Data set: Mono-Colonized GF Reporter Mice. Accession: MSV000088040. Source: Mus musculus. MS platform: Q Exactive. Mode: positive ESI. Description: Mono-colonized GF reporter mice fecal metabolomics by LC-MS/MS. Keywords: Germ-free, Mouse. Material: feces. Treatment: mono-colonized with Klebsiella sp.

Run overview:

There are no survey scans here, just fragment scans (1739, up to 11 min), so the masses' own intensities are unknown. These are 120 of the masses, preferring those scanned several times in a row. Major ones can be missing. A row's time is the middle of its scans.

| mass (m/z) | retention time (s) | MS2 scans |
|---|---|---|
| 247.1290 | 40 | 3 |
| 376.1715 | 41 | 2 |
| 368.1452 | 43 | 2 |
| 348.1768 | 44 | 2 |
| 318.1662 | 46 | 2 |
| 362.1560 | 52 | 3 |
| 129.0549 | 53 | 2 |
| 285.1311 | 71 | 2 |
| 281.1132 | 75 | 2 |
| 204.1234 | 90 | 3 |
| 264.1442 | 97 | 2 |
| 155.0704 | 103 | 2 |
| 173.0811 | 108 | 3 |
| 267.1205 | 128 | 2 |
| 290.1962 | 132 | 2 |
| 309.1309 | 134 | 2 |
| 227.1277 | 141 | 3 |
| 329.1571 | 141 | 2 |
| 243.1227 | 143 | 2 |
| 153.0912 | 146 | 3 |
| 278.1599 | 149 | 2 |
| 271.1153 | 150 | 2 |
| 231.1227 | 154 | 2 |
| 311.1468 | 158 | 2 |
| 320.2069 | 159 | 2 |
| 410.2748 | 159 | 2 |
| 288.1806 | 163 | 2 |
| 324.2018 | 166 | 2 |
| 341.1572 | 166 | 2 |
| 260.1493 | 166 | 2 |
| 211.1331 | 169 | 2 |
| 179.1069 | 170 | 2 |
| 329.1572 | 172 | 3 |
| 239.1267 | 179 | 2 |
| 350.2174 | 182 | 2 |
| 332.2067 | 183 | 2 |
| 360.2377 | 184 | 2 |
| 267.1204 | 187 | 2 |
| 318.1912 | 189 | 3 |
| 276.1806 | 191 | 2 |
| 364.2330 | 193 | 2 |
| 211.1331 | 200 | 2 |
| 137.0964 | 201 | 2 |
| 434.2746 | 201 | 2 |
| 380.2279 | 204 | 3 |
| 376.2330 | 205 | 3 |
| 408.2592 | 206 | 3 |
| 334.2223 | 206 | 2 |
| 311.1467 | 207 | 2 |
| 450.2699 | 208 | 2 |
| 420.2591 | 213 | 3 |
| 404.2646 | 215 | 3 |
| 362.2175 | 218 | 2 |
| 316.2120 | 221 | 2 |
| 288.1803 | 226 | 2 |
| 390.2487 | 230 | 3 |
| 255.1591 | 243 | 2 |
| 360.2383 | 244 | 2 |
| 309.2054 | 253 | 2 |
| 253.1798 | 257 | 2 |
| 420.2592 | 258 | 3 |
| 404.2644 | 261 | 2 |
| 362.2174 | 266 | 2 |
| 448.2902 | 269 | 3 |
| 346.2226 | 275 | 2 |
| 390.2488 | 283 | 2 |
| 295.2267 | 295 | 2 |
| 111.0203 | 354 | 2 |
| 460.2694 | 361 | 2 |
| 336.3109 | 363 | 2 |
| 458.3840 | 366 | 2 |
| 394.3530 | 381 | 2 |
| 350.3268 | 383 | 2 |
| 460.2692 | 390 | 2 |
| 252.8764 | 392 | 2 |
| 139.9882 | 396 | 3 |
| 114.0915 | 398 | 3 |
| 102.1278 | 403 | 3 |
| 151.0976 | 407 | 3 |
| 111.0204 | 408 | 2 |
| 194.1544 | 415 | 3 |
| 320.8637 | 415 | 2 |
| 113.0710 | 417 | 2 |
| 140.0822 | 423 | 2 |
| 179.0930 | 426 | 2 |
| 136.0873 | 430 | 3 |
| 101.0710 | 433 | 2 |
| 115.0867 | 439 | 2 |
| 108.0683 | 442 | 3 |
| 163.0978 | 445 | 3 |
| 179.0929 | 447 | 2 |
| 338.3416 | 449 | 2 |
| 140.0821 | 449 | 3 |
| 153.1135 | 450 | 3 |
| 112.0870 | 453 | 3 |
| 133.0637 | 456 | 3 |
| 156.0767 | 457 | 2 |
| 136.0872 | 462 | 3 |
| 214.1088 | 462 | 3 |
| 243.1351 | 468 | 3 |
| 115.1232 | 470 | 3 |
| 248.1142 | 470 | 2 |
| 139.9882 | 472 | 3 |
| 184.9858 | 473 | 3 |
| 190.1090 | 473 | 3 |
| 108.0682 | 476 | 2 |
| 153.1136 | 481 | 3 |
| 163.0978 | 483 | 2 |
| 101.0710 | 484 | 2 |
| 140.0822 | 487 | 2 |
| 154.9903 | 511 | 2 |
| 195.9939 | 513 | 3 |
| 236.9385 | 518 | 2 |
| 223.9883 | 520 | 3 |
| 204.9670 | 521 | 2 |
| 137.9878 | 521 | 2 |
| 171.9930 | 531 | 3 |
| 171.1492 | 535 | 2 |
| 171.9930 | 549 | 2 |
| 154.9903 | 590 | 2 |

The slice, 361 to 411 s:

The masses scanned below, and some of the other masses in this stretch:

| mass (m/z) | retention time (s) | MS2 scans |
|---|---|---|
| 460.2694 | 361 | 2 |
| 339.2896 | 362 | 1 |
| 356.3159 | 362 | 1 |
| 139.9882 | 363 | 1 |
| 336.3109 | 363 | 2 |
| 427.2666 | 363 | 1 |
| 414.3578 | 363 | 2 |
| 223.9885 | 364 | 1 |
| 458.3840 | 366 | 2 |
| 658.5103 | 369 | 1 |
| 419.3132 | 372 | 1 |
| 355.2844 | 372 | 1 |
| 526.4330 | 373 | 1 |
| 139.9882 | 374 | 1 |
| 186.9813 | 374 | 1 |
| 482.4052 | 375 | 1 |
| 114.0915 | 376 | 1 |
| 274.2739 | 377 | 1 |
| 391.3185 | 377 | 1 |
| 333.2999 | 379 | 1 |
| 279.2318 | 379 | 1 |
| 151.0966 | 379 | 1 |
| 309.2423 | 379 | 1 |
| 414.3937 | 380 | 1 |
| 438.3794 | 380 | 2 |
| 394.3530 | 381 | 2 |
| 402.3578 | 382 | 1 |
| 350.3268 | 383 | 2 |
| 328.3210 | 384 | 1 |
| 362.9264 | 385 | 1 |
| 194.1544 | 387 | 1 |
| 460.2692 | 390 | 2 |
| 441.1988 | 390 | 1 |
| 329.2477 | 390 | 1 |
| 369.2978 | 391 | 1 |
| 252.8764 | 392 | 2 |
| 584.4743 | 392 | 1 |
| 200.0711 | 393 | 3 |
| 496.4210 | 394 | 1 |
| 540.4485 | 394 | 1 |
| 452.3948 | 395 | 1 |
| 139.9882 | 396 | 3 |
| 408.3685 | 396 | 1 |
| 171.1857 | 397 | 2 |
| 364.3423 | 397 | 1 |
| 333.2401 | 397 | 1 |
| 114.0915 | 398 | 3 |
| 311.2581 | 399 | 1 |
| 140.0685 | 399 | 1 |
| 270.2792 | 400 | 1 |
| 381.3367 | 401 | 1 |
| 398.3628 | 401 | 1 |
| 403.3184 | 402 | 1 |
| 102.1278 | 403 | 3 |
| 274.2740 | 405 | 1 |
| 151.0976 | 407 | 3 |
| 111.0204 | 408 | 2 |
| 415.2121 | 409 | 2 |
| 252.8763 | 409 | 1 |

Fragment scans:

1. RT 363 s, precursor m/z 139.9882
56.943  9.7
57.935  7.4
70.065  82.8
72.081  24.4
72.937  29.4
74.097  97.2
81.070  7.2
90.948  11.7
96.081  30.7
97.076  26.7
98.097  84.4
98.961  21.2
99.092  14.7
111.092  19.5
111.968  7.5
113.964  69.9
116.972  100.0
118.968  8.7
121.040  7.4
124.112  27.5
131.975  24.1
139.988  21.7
Reads as inorganic or metal-containing ion. This scan alone may not settle the call. Estimated probability 0.78.

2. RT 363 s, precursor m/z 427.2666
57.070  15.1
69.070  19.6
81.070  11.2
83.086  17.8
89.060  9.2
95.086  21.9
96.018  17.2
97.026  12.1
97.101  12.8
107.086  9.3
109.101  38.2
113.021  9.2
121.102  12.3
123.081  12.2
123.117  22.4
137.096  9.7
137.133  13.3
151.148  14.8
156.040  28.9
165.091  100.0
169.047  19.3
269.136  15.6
Ion formula probably C21H40NaO7+. This scan alone may not settle the call. Estimated probability 0.70.

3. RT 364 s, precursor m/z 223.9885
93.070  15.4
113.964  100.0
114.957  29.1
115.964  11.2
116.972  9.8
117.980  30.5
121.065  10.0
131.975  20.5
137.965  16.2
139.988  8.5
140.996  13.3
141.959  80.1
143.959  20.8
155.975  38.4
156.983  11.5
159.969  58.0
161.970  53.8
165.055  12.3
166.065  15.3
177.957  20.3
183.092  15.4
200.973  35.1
Reads as inorganic or metal-containing ion. Estimated probability 0.80.

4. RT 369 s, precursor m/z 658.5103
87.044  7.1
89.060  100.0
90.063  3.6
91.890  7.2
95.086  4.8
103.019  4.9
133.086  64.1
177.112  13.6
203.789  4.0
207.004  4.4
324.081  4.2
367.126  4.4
Fragment formulas: 177.112 C8H17O4+, 133.086 C6H13O3+, 95.086 C7H11+, 89.060 C4H9O2+, 87.044 C4H7O2+. C33H72NO11+; most likely C33H68O11 as [M+NH4]+. No structure assigned. Estimated probability 0.77. Class: Organooxygen compounds.
Structure candidates for C33H68O11 [M+NH4]+, most likely first: 0.23 C13-Alcohol-10-ethoxylate, CCCCCCCCCCCCCOCCOCCOCCOCCOCCOCCOCCOCCOCCOCCO; 0.20 CCCCCCCCCCCC(C)OCCOCCOCCOCCOCCOCCOCCOCCOCCOCCO; 0.05 CC(C)CCCCCCCCCCOCCOCCOCCOCCOCCOCCOCCOCCOCCOCCO; 0.52 other

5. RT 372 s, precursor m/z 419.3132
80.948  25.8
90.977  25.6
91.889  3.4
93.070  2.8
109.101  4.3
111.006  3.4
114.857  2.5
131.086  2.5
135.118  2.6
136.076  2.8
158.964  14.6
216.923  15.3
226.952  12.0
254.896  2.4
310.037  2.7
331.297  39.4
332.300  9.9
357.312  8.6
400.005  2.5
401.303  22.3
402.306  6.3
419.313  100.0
Fragment formulas: 401.303 C24H42NaO3+, 331.297 C21H40NaO+. C24H44NaO4+; most likely C24H44O4 as [M+Na]+. No structure assigned.

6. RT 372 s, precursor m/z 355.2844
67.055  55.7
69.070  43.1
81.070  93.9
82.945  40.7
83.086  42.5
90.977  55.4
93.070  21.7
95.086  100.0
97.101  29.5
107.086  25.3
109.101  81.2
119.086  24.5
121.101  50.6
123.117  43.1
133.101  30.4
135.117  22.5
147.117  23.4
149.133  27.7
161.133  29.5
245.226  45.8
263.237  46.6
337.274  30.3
Peaks explained: 109.101 C8H13+, 95.086 C7H11+, 81.070 C6H9+, 67.055 C5H7+. C21H39O4+; most likely C21H38O4 as [M+H]+. No structure assigned. Estimated probability 0.95.

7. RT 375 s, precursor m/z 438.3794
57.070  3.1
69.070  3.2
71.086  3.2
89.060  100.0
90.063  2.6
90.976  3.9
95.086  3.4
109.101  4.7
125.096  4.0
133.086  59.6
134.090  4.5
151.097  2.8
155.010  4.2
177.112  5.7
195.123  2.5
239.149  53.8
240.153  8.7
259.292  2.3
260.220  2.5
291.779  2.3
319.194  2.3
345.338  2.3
Assigned product ions: 239.149 C10H23O6+, 109.101 C8H13+. C23H52NO6+; most likely C23H48O6 as [M+NH4]+. No structure assigned. Estimated probability 0.89. Class: Organooxygen compounds.
Structure candidates for C23H48O6 [M+NH4]+, most likely first: 0.13 2-[2-[2-[2-(2-tridecoxyethoxy)ethoxy]ethoxy]ethoxy]ethanol, CCCCCCCCCCCCCOCCOCCOCCOCCOCCO; 0.08 CCCCCCCCCCCC(C)OCCOCCOCCOCCOCCO (in silico); 0.03 CCCCCCCC(CCCCC)OCCOCCOCCOCCOCCO; 0.76 other

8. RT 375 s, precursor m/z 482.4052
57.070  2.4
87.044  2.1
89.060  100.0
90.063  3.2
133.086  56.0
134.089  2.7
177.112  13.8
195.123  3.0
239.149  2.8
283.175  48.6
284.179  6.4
C25H56NO7+; most likely C25H52O7 as [M+NH4]+. No structure assigned. Estimated probability 0.88. Class: Organooxygen compounds.
Structure candidates for C25H52O7 [M+NH4]+, most likely first: 0.27 CCCCCCCCCCCCCOCCOCCOCCOCCOCCOCCO; 0.08 CCCCCCCCCCCC(C)OCCOCCOCCOCCOCCOCCO (in silico); 0.65 other

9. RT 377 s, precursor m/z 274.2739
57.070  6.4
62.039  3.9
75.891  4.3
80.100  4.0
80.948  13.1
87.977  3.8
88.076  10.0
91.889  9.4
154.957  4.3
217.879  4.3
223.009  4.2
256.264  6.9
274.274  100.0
Fragment formulas: 256.264 C16H34NO+, 88.076 C4H10NO+. Composition C16H36NO2+; not identified further.

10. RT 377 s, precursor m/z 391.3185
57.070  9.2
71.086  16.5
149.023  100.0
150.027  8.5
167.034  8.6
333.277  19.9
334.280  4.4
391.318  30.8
Formula candidates: C23H44NaO3+ 0.12. By mass alone: 71.086 C5H11+, 57.070 C4H9+.

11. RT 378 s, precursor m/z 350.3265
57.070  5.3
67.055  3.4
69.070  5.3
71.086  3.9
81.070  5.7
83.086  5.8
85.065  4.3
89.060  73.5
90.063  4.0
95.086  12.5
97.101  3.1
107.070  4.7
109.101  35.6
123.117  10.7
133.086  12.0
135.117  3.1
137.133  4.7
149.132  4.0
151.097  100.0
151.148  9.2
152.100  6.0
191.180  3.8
Assigned product ions: 151.097 C6H15O4+, 109.101 C8H13+. [M+NH4]+ of C19H40O4; a weak lead is 2-[2-(2-tridecoxyethoxy)ethoxy]ethanol, CCCCCCCCCCCCCOCCOCCOCCO or something close to it. Estimated probability 0.51. Class: Organooxygen compounds.
Structure candidates for C19H40O4 [M+NH4]+, most likely first: 0.38 2-[2-(2-tridecoxyethoxy)ethoxy]ethanol, CCCCCCCCCCCCCOCCOCCOCCO; 0.05 2-[2-(2-tridecan-2-yloxyethoxy)ethoxy]ethanol, CCCCCCCCCCCC(C)OCCOCCOCCO; 0.04 2-[2-[2-(11-methyldodecoxy)ethoxy]ethoxy]ethanol, CC(C)CCCCCCCCCCOCCOCCOCCO; 0.53 other

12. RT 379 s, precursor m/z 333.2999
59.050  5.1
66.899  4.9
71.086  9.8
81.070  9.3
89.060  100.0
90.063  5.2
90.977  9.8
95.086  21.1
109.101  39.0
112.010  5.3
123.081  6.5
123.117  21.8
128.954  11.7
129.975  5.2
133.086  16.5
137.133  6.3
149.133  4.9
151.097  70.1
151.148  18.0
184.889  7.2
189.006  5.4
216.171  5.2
Appears at about the same time as scan 11, and together they fit one molecule, C19H40O4, as [M+NH4]+ there and [M+H]+ here. The ion is then C19H41O4+.
Structure candidates for C19H40O4 [M+H]+, most likely first: 0.50 2-[2-(2-tridecoxyethoxy)ethoxy]ethanol, CCCCCCCCCCCCCOCCOCCOCCO; 0.50 other

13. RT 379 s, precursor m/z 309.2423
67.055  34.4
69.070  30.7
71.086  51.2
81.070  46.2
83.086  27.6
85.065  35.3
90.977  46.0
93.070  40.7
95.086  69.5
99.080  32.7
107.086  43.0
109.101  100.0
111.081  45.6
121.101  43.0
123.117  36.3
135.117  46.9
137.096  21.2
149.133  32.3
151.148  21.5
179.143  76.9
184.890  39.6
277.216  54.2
A weak lead: FA 18:3;O methyl ester, C19H32O3, [M+H]+. This scan alone may not settle the call. Estimated probability 0.57.

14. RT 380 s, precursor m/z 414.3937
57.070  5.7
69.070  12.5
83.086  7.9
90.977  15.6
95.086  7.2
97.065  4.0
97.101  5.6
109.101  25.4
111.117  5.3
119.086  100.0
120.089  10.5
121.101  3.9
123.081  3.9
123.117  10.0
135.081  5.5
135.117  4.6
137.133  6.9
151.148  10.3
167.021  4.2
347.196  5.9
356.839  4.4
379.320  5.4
Formula candidates: C25H52NO3+ 0.38. By mass alone: 151.148 C11H19+, 123.117 C9H15+, 119.086 C9H11+, 109.101 C8H13+, 69.070 C5H9+.

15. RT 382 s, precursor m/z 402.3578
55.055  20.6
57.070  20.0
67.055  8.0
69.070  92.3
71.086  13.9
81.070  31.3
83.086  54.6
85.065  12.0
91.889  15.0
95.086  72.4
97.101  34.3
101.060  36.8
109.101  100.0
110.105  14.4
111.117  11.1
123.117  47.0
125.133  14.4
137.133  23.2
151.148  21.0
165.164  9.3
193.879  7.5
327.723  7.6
Peaks explained: 109.101 C8H13+, 95.086 C7H11+, 69.070 C5H9+. C23H48NO4+; most likely C23H44O4 as [M+NH4]+. No structure assigned. Estimated probability 0.84.

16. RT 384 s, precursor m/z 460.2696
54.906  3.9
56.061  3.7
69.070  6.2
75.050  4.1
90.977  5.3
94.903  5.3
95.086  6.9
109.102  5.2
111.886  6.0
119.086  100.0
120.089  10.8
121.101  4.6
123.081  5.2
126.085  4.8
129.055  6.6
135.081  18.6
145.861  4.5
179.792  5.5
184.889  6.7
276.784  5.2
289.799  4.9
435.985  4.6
Ion formula probably C26H38NO6+. This scan alone may not settle the call. Estimated probability 0.70.

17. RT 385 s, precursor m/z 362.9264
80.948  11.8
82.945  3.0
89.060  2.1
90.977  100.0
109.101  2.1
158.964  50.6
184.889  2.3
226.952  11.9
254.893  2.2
Reads as salt cluster ion. Estimated probability 0.80.

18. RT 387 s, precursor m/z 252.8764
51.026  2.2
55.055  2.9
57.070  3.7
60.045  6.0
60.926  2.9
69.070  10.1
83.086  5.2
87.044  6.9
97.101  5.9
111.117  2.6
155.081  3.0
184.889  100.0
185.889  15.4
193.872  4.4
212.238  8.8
Unassigned.

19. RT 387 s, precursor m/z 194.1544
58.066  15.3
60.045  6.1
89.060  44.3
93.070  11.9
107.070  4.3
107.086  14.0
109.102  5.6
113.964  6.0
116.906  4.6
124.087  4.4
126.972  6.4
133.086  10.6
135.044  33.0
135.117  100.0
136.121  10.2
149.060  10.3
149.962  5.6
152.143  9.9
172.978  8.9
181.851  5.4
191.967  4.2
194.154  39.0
C12H20NO+; most likely C12H19NO as [M+H]+. No structure assigned. This scan alone may not settle the call. Estimated probability 0.79.

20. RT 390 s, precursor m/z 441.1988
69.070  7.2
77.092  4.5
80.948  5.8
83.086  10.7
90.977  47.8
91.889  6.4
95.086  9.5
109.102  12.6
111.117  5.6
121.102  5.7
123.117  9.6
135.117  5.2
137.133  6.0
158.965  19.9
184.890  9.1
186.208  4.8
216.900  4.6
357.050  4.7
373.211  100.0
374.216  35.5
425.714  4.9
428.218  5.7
By mass alone: 123.117 C9H15+, 109.102 C8H13+, 95.086 C7H11+, 83.086 C6H11+, 69.070 C5H9+.

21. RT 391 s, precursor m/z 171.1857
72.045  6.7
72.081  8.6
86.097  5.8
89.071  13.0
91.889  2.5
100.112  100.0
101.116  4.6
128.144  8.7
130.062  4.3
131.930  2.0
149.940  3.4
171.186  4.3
C10H23N2+; most likely C10H22N2 as [M+H]+. No structure assigned. Estimated probability 0.90.

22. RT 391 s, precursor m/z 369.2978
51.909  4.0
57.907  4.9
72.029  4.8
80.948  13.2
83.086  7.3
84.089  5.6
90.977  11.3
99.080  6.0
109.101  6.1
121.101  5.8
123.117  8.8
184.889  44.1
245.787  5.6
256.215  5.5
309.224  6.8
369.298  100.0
Ion formula probably C20H42NaO4+. Another ion of the same compound would help confirm this.

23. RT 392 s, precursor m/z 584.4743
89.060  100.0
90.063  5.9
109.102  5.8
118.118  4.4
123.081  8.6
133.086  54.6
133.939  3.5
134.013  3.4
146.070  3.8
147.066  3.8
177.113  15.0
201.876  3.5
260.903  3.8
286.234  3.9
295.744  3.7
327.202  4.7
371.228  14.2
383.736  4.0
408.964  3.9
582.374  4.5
Peaks explained: 371.228 C16H35O9+, 177.113 C8H17O4+, 133.086 C6H13O3+, 89.060 C4H9O2+. [M+NH4]+ of C30H62O9; a weak lead is CCCCCCCCCCCCCCOCCOCCOCCOCCOCCOCCOCCOCCO or something close to it. Estimated probability 0.58. Class: Organooxygen compounds.

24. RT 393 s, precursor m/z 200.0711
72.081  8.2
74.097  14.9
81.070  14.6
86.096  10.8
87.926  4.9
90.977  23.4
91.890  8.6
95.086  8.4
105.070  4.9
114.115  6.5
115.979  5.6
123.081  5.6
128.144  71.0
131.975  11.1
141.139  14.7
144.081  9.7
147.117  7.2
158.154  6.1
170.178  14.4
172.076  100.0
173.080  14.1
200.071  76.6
Ion formula probably C12H10NO2+. The call may need more than this one scan.

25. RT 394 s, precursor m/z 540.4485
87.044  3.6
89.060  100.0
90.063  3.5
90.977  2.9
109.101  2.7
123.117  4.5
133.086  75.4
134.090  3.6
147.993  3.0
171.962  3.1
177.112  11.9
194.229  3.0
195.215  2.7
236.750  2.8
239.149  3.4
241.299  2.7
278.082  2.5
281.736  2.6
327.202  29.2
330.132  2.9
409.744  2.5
Fragments: 327.202 C14H31O8+, 123.117 C9H15+. [M+NH4]+ of C28H58O8; a weak lead is CCCCCCCCCCCCCCOCCOCCOCCOCCOCCOCCOCCO or something close to it. Estimated probability 0.59. Class: Organooxygen compounds.

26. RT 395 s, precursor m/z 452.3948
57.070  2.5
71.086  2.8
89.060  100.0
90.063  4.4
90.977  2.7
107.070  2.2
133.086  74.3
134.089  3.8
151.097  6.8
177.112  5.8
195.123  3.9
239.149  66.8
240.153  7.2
Peaks explained: 239.149 C10H23O6+, 151.097 C6H15O4+. Likely CCCCCCCCCCCCCCOCCOCCOCCOCCOCCO or a close isomer (C24H50O6, [M+NH4]+). Estimated probability 0.74. Class: Organooxygen compounds.

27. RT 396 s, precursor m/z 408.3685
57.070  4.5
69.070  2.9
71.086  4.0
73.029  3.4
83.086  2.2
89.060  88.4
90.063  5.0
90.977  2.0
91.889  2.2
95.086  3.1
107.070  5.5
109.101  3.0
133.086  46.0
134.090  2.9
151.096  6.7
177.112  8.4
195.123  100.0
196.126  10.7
Fragment formulas: 195.123 C8H19O5+, 151.096 C6H15O4+, 107.070 C4H11O3+. [M+NH4]+ of C22H46O5; a weak lead is 2-[2-[2-(2-tetradecoxyethoxy)ethoxy]ethoxy]ethanol, CCCCCCCCCCCCCCOCCOCCOCCOCCO or something close to it. Estimated probability 0.63. Class: Organooxygen compounds.

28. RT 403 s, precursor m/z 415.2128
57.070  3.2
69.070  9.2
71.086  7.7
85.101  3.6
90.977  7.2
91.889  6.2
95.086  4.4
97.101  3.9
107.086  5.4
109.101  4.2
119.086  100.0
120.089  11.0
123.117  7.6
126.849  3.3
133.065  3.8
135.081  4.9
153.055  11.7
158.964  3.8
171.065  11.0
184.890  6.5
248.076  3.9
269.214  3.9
Fragments: 153.055 C8H9O3+, 119.086 C9H11+. Ion formula probably C24H31O6+. Estimated probability 0.84.
Structure candidates for C24H30O6 [M+H]+, most likely first: 0.15 Austinoneol, C=C1C2(C)CC3=C(C)C4(C=CC(=O)OC4(C)C)CCC3(C)C1(C(=O)OC)C(=O)C2O; 0.85 other

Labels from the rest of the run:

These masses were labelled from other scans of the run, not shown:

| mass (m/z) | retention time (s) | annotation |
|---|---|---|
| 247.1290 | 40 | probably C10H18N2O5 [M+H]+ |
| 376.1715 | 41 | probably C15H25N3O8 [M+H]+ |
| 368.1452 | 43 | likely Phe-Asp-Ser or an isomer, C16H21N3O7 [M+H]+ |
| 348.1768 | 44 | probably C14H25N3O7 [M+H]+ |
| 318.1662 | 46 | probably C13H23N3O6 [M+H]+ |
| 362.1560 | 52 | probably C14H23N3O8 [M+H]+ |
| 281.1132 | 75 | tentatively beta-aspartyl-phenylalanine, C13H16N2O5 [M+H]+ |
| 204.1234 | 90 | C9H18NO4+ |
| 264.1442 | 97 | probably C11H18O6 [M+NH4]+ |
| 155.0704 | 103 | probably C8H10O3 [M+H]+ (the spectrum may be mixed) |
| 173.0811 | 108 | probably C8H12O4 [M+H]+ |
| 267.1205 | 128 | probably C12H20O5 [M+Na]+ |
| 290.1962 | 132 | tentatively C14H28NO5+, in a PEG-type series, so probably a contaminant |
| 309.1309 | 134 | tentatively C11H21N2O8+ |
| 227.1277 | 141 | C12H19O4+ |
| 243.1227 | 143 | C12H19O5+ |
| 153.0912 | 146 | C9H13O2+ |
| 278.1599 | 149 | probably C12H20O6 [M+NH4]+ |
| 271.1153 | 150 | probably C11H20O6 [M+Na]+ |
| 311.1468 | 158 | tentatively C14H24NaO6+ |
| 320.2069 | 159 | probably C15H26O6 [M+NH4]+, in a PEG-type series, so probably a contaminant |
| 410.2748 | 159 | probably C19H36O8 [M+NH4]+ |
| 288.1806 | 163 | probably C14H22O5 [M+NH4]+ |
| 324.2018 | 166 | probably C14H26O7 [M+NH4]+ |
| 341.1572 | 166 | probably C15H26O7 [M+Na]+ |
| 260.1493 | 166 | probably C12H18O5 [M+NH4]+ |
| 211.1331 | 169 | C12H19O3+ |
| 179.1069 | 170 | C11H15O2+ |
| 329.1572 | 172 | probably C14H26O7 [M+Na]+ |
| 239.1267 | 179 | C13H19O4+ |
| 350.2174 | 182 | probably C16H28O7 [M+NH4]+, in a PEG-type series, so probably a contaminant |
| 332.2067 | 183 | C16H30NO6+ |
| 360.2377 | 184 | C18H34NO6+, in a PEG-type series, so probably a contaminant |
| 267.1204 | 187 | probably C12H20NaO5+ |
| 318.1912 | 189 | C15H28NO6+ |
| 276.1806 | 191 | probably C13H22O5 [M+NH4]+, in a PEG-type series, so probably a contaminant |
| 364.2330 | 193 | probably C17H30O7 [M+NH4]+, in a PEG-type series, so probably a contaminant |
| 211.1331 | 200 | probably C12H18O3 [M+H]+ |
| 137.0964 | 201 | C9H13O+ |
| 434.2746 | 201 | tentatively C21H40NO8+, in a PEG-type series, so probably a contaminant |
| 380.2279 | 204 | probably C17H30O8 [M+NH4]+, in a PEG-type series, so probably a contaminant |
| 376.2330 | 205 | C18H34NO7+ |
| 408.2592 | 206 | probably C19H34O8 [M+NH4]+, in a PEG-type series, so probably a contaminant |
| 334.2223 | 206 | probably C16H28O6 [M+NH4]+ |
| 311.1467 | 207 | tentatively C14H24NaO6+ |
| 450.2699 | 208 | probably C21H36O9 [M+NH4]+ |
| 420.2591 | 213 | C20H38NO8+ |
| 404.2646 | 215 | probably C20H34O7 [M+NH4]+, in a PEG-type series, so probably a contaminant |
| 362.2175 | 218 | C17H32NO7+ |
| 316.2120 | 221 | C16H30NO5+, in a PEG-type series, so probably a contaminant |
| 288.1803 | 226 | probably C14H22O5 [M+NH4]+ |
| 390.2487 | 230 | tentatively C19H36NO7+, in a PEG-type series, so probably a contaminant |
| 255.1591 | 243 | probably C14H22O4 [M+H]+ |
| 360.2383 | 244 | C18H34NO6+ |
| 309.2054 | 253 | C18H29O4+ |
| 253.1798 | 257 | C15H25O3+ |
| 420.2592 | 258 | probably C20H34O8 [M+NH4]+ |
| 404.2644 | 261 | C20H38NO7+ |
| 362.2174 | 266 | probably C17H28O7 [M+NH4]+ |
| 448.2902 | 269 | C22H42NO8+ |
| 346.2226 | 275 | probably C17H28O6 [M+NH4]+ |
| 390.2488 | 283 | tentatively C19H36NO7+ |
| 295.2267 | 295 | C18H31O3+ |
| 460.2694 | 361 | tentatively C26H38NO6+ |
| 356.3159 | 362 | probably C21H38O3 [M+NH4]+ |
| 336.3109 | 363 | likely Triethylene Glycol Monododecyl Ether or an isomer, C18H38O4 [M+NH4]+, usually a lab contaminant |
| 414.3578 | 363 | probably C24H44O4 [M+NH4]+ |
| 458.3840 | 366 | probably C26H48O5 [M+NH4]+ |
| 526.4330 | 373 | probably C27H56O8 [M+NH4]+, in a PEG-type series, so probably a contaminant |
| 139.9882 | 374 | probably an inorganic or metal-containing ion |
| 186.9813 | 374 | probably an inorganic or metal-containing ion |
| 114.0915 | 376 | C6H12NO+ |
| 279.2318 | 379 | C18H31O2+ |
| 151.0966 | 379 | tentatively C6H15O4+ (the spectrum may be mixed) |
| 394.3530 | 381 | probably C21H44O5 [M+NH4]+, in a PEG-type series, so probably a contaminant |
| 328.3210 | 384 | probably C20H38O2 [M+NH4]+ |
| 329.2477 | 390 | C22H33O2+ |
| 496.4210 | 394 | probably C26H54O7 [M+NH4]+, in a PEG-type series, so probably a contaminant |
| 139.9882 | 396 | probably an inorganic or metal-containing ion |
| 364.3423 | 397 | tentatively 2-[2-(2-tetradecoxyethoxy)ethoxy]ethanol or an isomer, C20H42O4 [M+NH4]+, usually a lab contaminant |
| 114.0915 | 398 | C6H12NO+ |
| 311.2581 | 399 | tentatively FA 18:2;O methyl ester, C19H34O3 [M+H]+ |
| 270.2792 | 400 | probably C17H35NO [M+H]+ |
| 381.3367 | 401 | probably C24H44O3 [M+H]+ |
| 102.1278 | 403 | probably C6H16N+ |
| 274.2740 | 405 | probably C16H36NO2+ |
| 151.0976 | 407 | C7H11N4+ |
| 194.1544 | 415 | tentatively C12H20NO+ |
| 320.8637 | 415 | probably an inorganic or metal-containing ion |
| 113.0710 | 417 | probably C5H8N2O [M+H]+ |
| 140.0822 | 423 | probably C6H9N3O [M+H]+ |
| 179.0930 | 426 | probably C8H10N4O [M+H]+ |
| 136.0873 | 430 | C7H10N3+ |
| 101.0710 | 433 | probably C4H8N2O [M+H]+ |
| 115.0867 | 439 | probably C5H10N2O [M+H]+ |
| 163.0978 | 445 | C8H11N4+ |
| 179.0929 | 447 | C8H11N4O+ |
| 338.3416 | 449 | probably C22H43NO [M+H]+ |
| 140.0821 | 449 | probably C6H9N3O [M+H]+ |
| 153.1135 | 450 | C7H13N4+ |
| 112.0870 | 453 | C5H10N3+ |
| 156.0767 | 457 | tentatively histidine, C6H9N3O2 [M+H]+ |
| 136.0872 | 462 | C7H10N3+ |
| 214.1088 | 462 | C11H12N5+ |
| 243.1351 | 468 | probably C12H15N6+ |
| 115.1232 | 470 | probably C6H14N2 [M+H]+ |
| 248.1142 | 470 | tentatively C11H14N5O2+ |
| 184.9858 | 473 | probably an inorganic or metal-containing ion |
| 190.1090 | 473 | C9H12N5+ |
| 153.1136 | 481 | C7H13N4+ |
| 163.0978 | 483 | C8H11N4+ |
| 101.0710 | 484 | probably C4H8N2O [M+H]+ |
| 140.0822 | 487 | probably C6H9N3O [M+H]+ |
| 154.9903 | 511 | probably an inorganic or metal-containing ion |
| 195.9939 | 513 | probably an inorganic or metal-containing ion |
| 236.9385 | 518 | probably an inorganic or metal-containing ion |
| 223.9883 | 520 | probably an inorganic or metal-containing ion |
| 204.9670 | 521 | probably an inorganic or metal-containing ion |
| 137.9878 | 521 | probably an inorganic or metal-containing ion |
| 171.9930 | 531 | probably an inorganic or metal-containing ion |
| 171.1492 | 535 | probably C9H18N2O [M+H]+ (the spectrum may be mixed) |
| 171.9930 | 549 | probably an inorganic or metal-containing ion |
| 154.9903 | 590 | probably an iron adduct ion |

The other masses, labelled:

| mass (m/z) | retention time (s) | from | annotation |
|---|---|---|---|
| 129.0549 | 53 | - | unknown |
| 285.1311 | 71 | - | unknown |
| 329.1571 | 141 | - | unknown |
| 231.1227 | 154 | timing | probably [M+H-H2O]+ of the molecule that gives 271.1153 (C11H20O6) |
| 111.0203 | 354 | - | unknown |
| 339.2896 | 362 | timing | probably [M+H]+ of the molecule that gives 356.3159 (C21H38O3) |
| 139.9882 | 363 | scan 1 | probably an inorganic or metal-containing ion |
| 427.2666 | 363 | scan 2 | tentatively C21H40NaO7+ |
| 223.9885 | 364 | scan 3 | probably an inorganic or metal-containing ion |
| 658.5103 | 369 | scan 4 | probably C33H68O11 [M+NH4]+ |
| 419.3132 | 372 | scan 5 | probably C24H44O4 [M+Na]+ |
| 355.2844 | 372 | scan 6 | probably C21H38O4 [M+H]+ |
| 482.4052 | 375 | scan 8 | probably C25H52O7 [M+NH4]+, in a PEG-type series, so probably a contaminant |
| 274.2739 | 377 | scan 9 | probably C16H36NO2+ |
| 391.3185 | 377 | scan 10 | unknown |
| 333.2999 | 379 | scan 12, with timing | probably [M+H]+ of the molecule that gives 350.3268 (tentatively 2-[2-(2-tridecoxyethoxy)ethoxy]ethanol or an isomer), usually a lab contaminant |
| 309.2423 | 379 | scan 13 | tentatively FA 18:3;O methyl ester, C19H32O3 [M+H]+ |
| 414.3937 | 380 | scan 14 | unknown |
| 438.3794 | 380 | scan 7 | probably C23H48O6 [M+NH4]+, in a PEG-type series, so probably a contaminant |
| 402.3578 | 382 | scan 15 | probably C23H44O4 [M+NH4]+ |
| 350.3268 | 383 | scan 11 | tentatively 2-[2-(2-tridecoxyethoxy)ethoxy]ethanol or an isomer, C19H40O4 [M+NH4]+, usually a lab contaminant |
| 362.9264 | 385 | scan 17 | probably a salt cluster ion |
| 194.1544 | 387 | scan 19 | probably C12H19NO [M+H]+ |
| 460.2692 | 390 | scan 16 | tentatively C26H38NO6+ |
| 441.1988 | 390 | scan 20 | unknown |
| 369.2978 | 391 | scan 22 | tentatively C20H42NaO4+ |
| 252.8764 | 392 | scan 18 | unknown |
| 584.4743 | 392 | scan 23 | tentatively CCCCCCCCCCCCCCOCCOCCOCCOCCOCCOCCOCCOCCO or an isomer, C30H62O9 [M+NH4]+, usually a lab contaminant |
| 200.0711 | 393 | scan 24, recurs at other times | tentatively C12H10NO2+ (perhaps background, or a peak's tail) |
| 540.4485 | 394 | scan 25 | tentatively CCCCCCCCCCCCCCOCCOCCOCCOCCOCCOCCOCCO or an isomer, C28H58O8 [M+NH4]+, usually a lab contaminant |
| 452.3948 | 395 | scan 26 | likely CCCCCCCCCCCCCCOCCOCCOCCOCCOCCO or an isomer, C24H50O6 [M+NH4]+, usually a lab contaminant |
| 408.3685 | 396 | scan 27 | tentatively 2-[2-[2-(2-tetradecoxyethoxy)ethoxy]ethoxy]ethanol or an isomer, C22H46O5 [M+NH4]+, usually a lab contaminant |
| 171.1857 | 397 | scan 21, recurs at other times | probably C10H22N2 [M+H]+ (perhaps background, or a peak's tail) |
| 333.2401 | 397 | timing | probably [M+Na]+ of the molecule that gives 311.2581 (tentatively FA 18:2;O methyl ester) |
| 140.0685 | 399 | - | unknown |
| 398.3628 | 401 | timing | probably [M+NH4]+ of the molecule that gives 381.3367 (C24H44O3) |
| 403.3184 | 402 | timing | probably [M+Na]+ of the molecule that gives 381.3367 (C24H44O3) |
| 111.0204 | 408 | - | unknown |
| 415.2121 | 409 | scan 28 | tentatively C24H31O6+ |
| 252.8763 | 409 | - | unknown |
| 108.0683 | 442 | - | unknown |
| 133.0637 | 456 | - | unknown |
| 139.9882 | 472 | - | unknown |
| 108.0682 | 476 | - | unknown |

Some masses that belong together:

- At 150 s, 2 masses probably come from one molecule, C11H20O6: 271.1153 [M+Na]+ and 231.1227 [M+H-H2O]+.
- At 362 s, 2 masses probably come from one molecule, C21H38O3: 356.3159 [M+NH4]+ and 339.2896 [M+H]+.
- At 383 s, 2 masses probably come from one molecule, tentatively 2-[2-(2-tridecoxyethoxy)ethoxy]ethanol or an isomer (C19H40O4), usually a lab contaminant: 350.3268 [M+NH4]+ and 333.2999 [M+H]+.
- At 399 s, 2 masses probably come from one molecule, tentatively FA 18:2;O methyl ester (C19H34O3): 311.2581 [M+H]+ and 333.2401 [M+Na]+.
- At 401 s, 3 masses probably come from one molecule, C24H44O3: 381.3367 [M+H]+, 403.3184 [M+Na]+ and 398.3628 [M+NH4]+.